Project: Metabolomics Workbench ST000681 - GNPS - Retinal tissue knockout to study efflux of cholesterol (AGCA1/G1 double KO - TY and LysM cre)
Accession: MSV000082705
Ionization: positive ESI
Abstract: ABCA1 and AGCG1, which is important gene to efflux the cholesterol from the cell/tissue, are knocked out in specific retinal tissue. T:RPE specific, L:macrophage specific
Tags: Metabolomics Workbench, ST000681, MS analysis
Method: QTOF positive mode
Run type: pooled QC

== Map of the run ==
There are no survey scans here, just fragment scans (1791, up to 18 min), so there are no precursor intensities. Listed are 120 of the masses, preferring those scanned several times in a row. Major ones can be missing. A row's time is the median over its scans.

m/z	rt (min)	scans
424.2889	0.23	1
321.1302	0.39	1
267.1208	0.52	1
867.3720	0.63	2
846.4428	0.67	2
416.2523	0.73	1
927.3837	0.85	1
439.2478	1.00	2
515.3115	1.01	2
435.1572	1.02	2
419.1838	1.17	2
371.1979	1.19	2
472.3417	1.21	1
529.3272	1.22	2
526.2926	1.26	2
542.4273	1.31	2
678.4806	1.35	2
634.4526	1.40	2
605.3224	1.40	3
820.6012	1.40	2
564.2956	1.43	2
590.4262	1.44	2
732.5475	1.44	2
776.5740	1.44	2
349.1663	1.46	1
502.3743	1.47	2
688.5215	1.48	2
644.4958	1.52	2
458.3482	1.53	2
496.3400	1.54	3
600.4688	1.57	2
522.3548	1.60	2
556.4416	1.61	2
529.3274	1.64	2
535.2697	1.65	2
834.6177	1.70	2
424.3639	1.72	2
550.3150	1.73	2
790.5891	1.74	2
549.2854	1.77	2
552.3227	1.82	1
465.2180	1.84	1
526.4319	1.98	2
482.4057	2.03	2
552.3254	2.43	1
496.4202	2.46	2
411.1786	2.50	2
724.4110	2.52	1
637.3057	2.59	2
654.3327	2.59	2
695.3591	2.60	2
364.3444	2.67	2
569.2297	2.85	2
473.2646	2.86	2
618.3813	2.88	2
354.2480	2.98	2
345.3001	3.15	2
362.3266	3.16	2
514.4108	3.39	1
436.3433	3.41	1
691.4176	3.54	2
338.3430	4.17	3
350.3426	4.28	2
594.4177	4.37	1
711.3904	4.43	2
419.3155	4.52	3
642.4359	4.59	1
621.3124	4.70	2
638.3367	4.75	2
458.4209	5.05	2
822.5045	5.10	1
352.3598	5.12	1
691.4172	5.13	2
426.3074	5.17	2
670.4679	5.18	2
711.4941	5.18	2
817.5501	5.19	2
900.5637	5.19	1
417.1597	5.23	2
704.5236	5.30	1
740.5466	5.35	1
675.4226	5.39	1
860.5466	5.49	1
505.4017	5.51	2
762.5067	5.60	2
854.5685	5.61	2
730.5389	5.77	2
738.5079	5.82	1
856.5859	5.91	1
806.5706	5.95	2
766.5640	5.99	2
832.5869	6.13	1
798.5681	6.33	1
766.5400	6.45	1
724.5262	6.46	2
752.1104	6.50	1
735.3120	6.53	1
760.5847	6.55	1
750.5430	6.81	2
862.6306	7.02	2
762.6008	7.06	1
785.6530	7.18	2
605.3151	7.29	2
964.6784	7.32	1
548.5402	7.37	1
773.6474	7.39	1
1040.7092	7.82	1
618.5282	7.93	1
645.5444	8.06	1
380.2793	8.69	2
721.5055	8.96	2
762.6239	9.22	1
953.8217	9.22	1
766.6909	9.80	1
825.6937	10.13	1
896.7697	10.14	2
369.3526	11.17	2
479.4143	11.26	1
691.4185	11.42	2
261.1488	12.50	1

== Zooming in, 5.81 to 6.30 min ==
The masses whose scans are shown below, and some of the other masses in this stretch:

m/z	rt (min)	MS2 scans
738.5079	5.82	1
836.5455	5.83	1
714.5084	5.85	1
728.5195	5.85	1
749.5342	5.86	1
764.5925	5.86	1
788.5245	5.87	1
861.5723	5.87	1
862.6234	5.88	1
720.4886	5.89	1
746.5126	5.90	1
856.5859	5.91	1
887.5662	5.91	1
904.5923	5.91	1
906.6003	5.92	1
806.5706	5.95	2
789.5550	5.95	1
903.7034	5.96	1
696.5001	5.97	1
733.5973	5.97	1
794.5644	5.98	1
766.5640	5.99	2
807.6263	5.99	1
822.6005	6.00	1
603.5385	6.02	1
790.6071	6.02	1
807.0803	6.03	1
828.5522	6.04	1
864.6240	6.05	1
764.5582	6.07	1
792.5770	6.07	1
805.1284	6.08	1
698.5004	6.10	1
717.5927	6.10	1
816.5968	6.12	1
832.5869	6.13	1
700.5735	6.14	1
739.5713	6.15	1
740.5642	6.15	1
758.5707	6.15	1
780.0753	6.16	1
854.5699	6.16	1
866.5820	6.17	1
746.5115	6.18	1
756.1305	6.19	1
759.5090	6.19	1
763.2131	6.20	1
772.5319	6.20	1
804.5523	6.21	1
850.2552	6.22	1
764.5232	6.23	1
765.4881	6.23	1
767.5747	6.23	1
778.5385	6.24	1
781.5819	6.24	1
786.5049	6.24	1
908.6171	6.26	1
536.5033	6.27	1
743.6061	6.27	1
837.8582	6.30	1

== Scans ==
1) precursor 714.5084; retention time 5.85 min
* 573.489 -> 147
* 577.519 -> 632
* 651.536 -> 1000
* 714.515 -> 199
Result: Ion formula probably C39H73NO8P+. Some main peaks are unassigned, so the spectrum may be mixed.

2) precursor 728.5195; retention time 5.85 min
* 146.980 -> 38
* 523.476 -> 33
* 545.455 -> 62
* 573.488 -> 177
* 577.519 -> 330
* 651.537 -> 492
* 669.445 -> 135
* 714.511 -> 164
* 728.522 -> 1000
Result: Tentative formulas, best first: C38H76NNaO8P+, score 0.16. Neutral losses: C3H9N to 669.445.

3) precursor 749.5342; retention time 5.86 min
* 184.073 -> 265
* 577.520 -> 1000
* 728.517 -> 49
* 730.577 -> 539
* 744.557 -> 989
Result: Likely formula C40H77O10P ([M+H]+, ion C40H78O10P+). Some main peaks are unassigned, so the spectrum may be mixed.

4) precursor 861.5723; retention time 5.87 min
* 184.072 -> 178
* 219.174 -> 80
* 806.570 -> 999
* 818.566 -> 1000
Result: Likely the lipid PC 40:9;O (C48H78NO9P, [M+NH4]+).
Peaks: 818.566 = C47H81NO8P+ loss of HNCO; 806.570 = C46H81NO8P+ loss of C2HNO; 219.174 = C15H23O+; 184.072 = C5H15NO4P+

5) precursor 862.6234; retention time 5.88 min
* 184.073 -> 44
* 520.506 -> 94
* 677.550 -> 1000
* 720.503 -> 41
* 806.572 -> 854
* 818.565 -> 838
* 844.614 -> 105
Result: Composition C46H88NO13+; not identified further. This scan alone may not settle the call.

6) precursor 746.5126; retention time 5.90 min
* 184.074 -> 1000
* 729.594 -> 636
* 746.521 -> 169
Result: Formula only (level 4): ion C43H73NO7P+; adduct uncertain.
Peaks: 184.074 = C5H15NO4P+

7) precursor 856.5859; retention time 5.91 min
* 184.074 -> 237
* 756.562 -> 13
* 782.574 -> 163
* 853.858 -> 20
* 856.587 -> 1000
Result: Likely formula C50H82NO8P ([M+H]+, ion C50H83NO8P+).
Peaks: 856.587 = C50H83NO8P+ (precursor); 184.074 = C5H15NO4P+

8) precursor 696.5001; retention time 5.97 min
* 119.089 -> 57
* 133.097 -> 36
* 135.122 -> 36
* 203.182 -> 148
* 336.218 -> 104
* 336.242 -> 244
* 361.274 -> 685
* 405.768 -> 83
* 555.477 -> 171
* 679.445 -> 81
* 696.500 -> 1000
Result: Likely formula C39H70NO7P ([M+H]+, ion C39H71NO7P+).
Peaks: 696.500 = C39H71NO7P+ (precursor); 555.477 = C37H63O3+; 361.274 = C23H37O3+; 336.218 = C19H30NO4+

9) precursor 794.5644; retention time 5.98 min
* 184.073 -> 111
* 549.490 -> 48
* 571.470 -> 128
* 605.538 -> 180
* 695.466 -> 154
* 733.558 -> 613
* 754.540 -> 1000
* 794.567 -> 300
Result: Likely formula C45H80NO8P ([M+H]+, ion C45H81NO8P+). This scan alone may not settle the call.
Peaks: 794.567 = C45H81NO8P+ (precursor); 754.540 = C42H77NO8P+ loss of C3H4; 695.466 = C39H68O8P+ loss of C6H13N; 571.470 = C37H63O4+; 549.490 = C35H65O4+; 184.073 = C5H15NO4P+

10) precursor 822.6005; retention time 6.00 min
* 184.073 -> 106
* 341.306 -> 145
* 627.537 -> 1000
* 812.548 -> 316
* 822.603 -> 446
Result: Likely formula C47H84NO8P ([M+H]+, ion C47H85NO8P+). This scan alone may not settle the call.
Peaks: 822.603 = C47H85NO8P+ (precursor); 627.537 = C41H71O4+; 341.306 = C21H41O3+; 184.073 = C5H15NO4P+

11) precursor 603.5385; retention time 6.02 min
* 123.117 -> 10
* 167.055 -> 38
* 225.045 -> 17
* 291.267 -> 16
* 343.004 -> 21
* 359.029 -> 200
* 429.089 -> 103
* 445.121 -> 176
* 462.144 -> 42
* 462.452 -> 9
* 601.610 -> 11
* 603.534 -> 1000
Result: Likely siloxane background ion.

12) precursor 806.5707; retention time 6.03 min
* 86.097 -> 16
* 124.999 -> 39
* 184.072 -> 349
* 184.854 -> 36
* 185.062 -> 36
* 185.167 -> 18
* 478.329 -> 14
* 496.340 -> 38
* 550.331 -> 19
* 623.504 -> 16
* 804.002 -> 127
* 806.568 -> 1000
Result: Level 3: PC 38:6 | C46H80NO8P | [M+H]+. Only the total of carbons and double bonds is known.
Peaks: 806.568 = C46H81NO8P+ (precursor); 550.331 = C30H49NO6P+; 478.329 = C24H49NO6P+; 184.072 = C5H15NO4P+; 124.999 = C2H6O4P+; 86.097 = C5H12N+

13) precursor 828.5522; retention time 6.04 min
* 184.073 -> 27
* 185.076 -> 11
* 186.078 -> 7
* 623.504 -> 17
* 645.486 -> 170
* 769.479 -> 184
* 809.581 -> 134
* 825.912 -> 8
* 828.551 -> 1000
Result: Likely formula C46H80NO8P ([M+Na]+, ion C46H80NNaO8P+). Likely class: Glycerophospholipids.
Peaks: 828.551 = C46H80NNaO8P+ (precursor); 769.479 = C43H71NaO8P+ loss of C3H9N

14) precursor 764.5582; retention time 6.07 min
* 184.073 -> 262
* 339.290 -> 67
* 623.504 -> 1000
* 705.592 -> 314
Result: Likely formula C44H78NO7P ([M+H]+, ion C44H79NO7P+). This scan alone may not settle the call.
Peaks: 339.290 = C21H39O3+; 184.073 = C5H15NO4P+

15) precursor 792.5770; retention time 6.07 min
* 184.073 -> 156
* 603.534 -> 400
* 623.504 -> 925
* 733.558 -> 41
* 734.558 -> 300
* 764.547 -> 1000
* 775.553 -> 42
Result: Ion formula probably C42H83NO10P+.
Peaks: 775.553 = C42H80O10P+ loss of NH3; 764.547 = C40H79NO10P+ loss of C2H4; 603.534 = C39H71O4+; 184.073 = C5H15NO4P+

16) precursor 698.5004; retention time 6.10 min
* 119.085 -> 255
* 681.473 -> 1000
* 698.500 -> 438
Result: Ion formula probably C42H68NO7+.
Chance of each structure for C42H64O7 [M+NH4]+: CCCCCCCCCCCCCCCCCC(=O)OCC(O)C1OC(c2ccc(C)c(C)c2)OC2COC(c3ccc(C)c(C)c3)OC21: 0.14; something else: 0.86
Peaks: 698.500 = C42H68NO7+ (precursor); 681.473 = C42H65O7+ loss of NH3; 119.085 = C9H11+

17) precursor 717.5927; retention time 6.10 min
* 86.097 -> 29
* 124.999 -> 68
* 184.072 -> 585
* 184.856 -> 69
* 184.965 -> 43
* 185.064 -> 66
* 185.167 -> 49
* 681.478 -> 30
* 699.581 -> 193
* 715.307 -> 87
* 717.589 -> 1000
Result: [M+H]+ of SM 35:1;O2, C40H81N2O6P (rule-based lipid annotation).
Peaks: 717.589 = C40H82N2O6P+ (precursor); 699.581 = C40H80N2O5P+ loss of H2O; 184.072 = C5H15NO4P+; 86.097 = C5H12N+

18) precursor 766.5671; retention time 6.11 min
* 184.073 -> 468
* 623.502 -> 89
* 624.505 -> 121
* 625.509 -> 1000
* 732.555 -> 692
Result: Ion formula probably C44H81NO7P+.
Peaks: 184.073 = C5H15NO4P+

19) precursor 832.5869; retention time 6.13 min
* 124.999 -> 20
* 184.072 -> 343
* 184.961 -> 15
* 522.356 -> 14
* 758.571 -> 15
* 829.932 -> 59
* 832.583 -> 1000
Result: Fragments are those of a phosphatidylcholine. Mass fits PC 40:7, C48H82NO8P, as [M+H]+. Sum composition; the individual chains are not resolved.
Peaks: 832.583 = C48H83NO8P+ (precursor); 184.072 = C5H15NO4P+; 124.999 = C2H6O4P+

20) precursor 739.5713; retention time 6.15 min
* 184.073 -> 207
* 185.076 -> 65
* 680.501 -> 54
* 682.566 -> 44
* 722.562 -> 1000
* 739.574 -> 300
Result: Comes out with scan 17, and the two masses fit one molecule, C40H81N2O6P, as [M+H]+ there and [M+Na]+ here. That would make the ion C40H81N2NaO6P+.

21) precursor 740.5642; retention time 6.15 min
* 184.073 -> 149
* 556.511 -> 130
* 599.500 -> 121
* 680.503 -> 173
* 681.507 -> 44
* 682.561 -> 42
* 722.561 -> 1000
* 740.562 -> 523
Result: Ion formula probably C42H79NO7P+. This scan alone may not settle the call.

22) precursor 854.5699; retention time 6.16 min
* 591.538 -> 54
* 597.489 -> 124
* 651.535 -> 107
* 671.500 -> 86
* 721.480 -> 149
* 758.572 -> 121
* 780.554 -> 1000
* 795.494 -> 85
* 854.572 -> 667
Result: Appears at about the same time as scan 19, and together they fit one molecule, C48H82NO8P, as [M+H]+ there and [M+Na]+ here. From this scan alone: Ion formula probably C50H81NO8P+. This scan alone may not settle the call.

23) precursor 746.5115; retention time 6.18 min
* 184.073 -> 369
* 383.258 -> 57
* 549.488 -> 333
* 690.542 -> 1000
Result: Ion formula probably C43H73NO7P+. This ion alone may not settle the call.

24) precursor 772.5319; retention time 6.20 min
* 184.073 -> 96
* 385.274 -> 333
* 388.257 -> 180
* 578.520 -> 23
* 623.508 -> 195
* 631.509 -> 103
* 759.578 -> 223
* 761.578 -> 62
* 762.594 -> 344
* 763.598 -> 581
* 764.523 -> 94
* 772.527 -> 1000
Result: Ion formula probably C45H75NO7P+.

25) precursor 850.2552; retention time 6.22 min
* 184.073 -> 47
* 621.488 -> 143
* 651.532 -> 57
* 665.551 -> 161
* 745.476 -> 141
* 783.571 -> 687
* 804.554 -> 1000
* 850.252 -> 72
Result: Likely siloxane background ion. This scan alone may not settle the call.

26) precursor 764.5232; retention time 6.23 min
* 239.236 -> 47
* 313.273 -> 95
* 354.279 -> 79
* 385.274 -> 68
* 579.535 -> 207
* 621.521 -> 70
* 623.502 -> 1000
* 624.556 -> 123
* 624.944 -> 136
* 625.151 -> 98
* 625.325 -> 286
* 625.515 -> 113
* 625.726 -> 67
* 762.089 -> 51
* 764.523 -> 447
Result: Lipid: PE 38:6 (C43H74NO8P, [M+H]+).
Peaks: 764.523 = C43H75NO8P+ (precursor); 623.502 = C41H67O4+; 621.521 = C42H69O3+; 579.535 = C37H71O4+; 313.273 = C19H37O3+; 239.236 = C16H31O+

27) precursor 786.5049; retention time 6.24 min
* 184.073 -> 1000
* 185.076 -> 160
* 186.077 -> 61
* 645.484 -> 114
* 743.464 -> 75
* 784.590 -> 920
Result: Comes out with scan 26, and the two masses fit one molecule, C43H74NO8P, as [M+H]+ there and [M+Na]+ here. So this ion is probably C43H74NNaO8P+.
Peaks: 743.464 = C41H69NaO8P+ loss of C2H5N; 645.484 = C41H66NaO4+

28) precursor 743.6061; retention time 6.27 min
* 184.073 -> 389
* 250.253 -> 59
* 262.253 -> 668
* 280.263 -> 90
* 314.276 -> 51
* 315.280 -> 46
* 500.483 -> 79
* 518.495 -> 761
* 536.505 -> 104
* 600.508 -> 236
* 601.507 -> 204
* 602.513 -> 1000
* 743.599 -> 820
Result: Likely the lipid SM 37:2;O2 (C42H83N2O6P, [M+H]+). This scan alone may not settle the call.
Peaks: 743.599 = C42H84N2O6P+ (precursor); 536.505 = C34H66NO3+; 518.495 = C34H64NO2+; 500.483 = C34H62NO+; 280.263 = C18H34NO+; 262.253 = C18H32N+; 250.253 = C17H32N+; 184.073 = C5H15NO4P+

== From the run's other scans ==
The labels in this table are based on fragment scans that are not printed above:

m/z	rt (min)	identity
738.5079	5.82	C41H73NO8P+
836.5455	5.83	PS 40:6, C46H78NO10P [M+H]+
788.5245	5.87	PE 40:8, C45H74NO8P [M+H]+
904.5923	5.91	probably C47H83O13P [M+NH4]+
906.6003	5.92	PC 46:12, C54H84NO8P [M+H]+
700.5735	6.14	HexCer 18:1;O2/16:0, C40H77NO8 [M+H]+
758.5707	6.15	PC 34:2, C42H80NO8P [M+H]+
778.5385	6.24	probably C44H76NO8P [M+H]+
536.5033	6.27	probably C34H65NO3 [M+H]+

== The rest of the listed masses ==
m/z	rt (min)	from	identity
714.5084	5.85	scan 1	tentatively C39H73NO8P+ (the spectrum may be mixed)
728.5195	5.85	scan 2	no label
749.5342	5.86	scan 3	probably C40H77O10P [M+H]+ (the spectrum may be mixed)
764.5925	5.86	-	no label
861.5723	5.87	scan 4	likely PC 40:9;O, C48H78NO9P [M+NH4]+
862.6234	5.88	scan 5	probably C46H88NO13+
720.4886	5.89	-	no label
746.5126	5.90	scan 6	C43H73NO7P+
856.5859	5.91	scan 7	probably C50H82NO8P [M+H]+
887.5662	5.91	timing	probably [M+H]+ of the molecule that gives 904.5923 (C47H83O13P)
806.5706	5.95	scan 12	PC 38:6, C46H80NO8P [M+H]+
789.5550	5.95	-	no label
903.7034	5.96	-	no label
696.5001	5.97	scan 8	probably C39H70NO7P [M+H]+
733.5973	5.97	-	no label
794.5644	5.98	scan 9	probably C45H80NO8P [M+H]+
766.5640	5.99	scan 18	tentatively C44H81NO7P+
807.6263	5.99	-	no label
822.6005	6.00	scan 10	probably C47H84NO8P [M+H]+
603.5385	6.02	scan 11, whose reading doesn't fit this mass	no label
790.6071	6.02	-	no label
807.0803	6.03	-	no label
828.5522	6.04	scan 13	probably C46H80NO8P [M+Na]+
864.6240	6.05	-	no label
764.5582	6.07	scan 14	probably C44H78NO7P [M+H]+
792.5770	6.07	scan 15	tentatively C42H83NO10P+
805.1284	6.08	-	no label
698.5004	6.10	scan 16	tentatively C42H68NO7+
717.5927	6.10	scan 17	SM 35:1;O2, C40H81N2O6P [M+H]+
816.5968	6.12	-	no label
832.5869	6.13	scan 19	PC 40:7, C48H82NO8P [M+H]+
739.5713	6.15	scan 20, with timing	probably [M+Na]+ of the molecule that gives 717.5927 (SM 35:1;O2)
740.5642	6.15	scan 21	tentatively C42H79NO7P+
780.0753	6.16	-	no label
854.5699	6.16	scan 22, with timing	tentatively C50H81NO8P+, though it may just be [M+Na]+ of the molecule that gives 832.5869 (PC 40:7)
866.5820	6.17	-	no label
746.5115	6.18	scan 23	tentatively C43H73NO7P+
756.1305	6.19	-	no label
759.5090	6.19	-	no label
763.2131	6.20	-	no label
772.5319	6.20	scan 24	tentatively C45H75NO7P+
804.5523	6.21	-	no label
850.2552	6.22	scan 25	probably a siloxane background ion
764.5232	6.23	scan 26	PE 38:6, C43H74NO8P [M+H]+
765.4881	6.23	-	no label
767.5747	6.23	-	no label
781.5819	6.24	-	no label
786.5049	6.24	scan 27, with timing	probably [M+Na]+ of the molecule that gives 764.5232 (PE 38:6)
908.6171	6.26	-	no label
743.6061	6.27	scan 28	likely SM 37:2;O2, C42H83N2O6P [M+H]+
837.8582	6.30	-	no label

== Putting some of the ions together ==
- At 5.91 min, 2 masses probably come from one molecule, C47H83O13P: 904.5923 [M+NH4]+ and 887.5662 [M+H]+.
- At 6.10 min, 2 masses probably come from one molecule, SM 35:1;O2 (C40H81N2O6P): 717.5927 [M+H]+ and 739.5713 [M+Na]+.
- At 6.23 min, 2 masses probably come from one molecule, PE 38:6 (C43H74NO8P): 764.5232 [M+H]+ and 786.5049 [M+Na]+.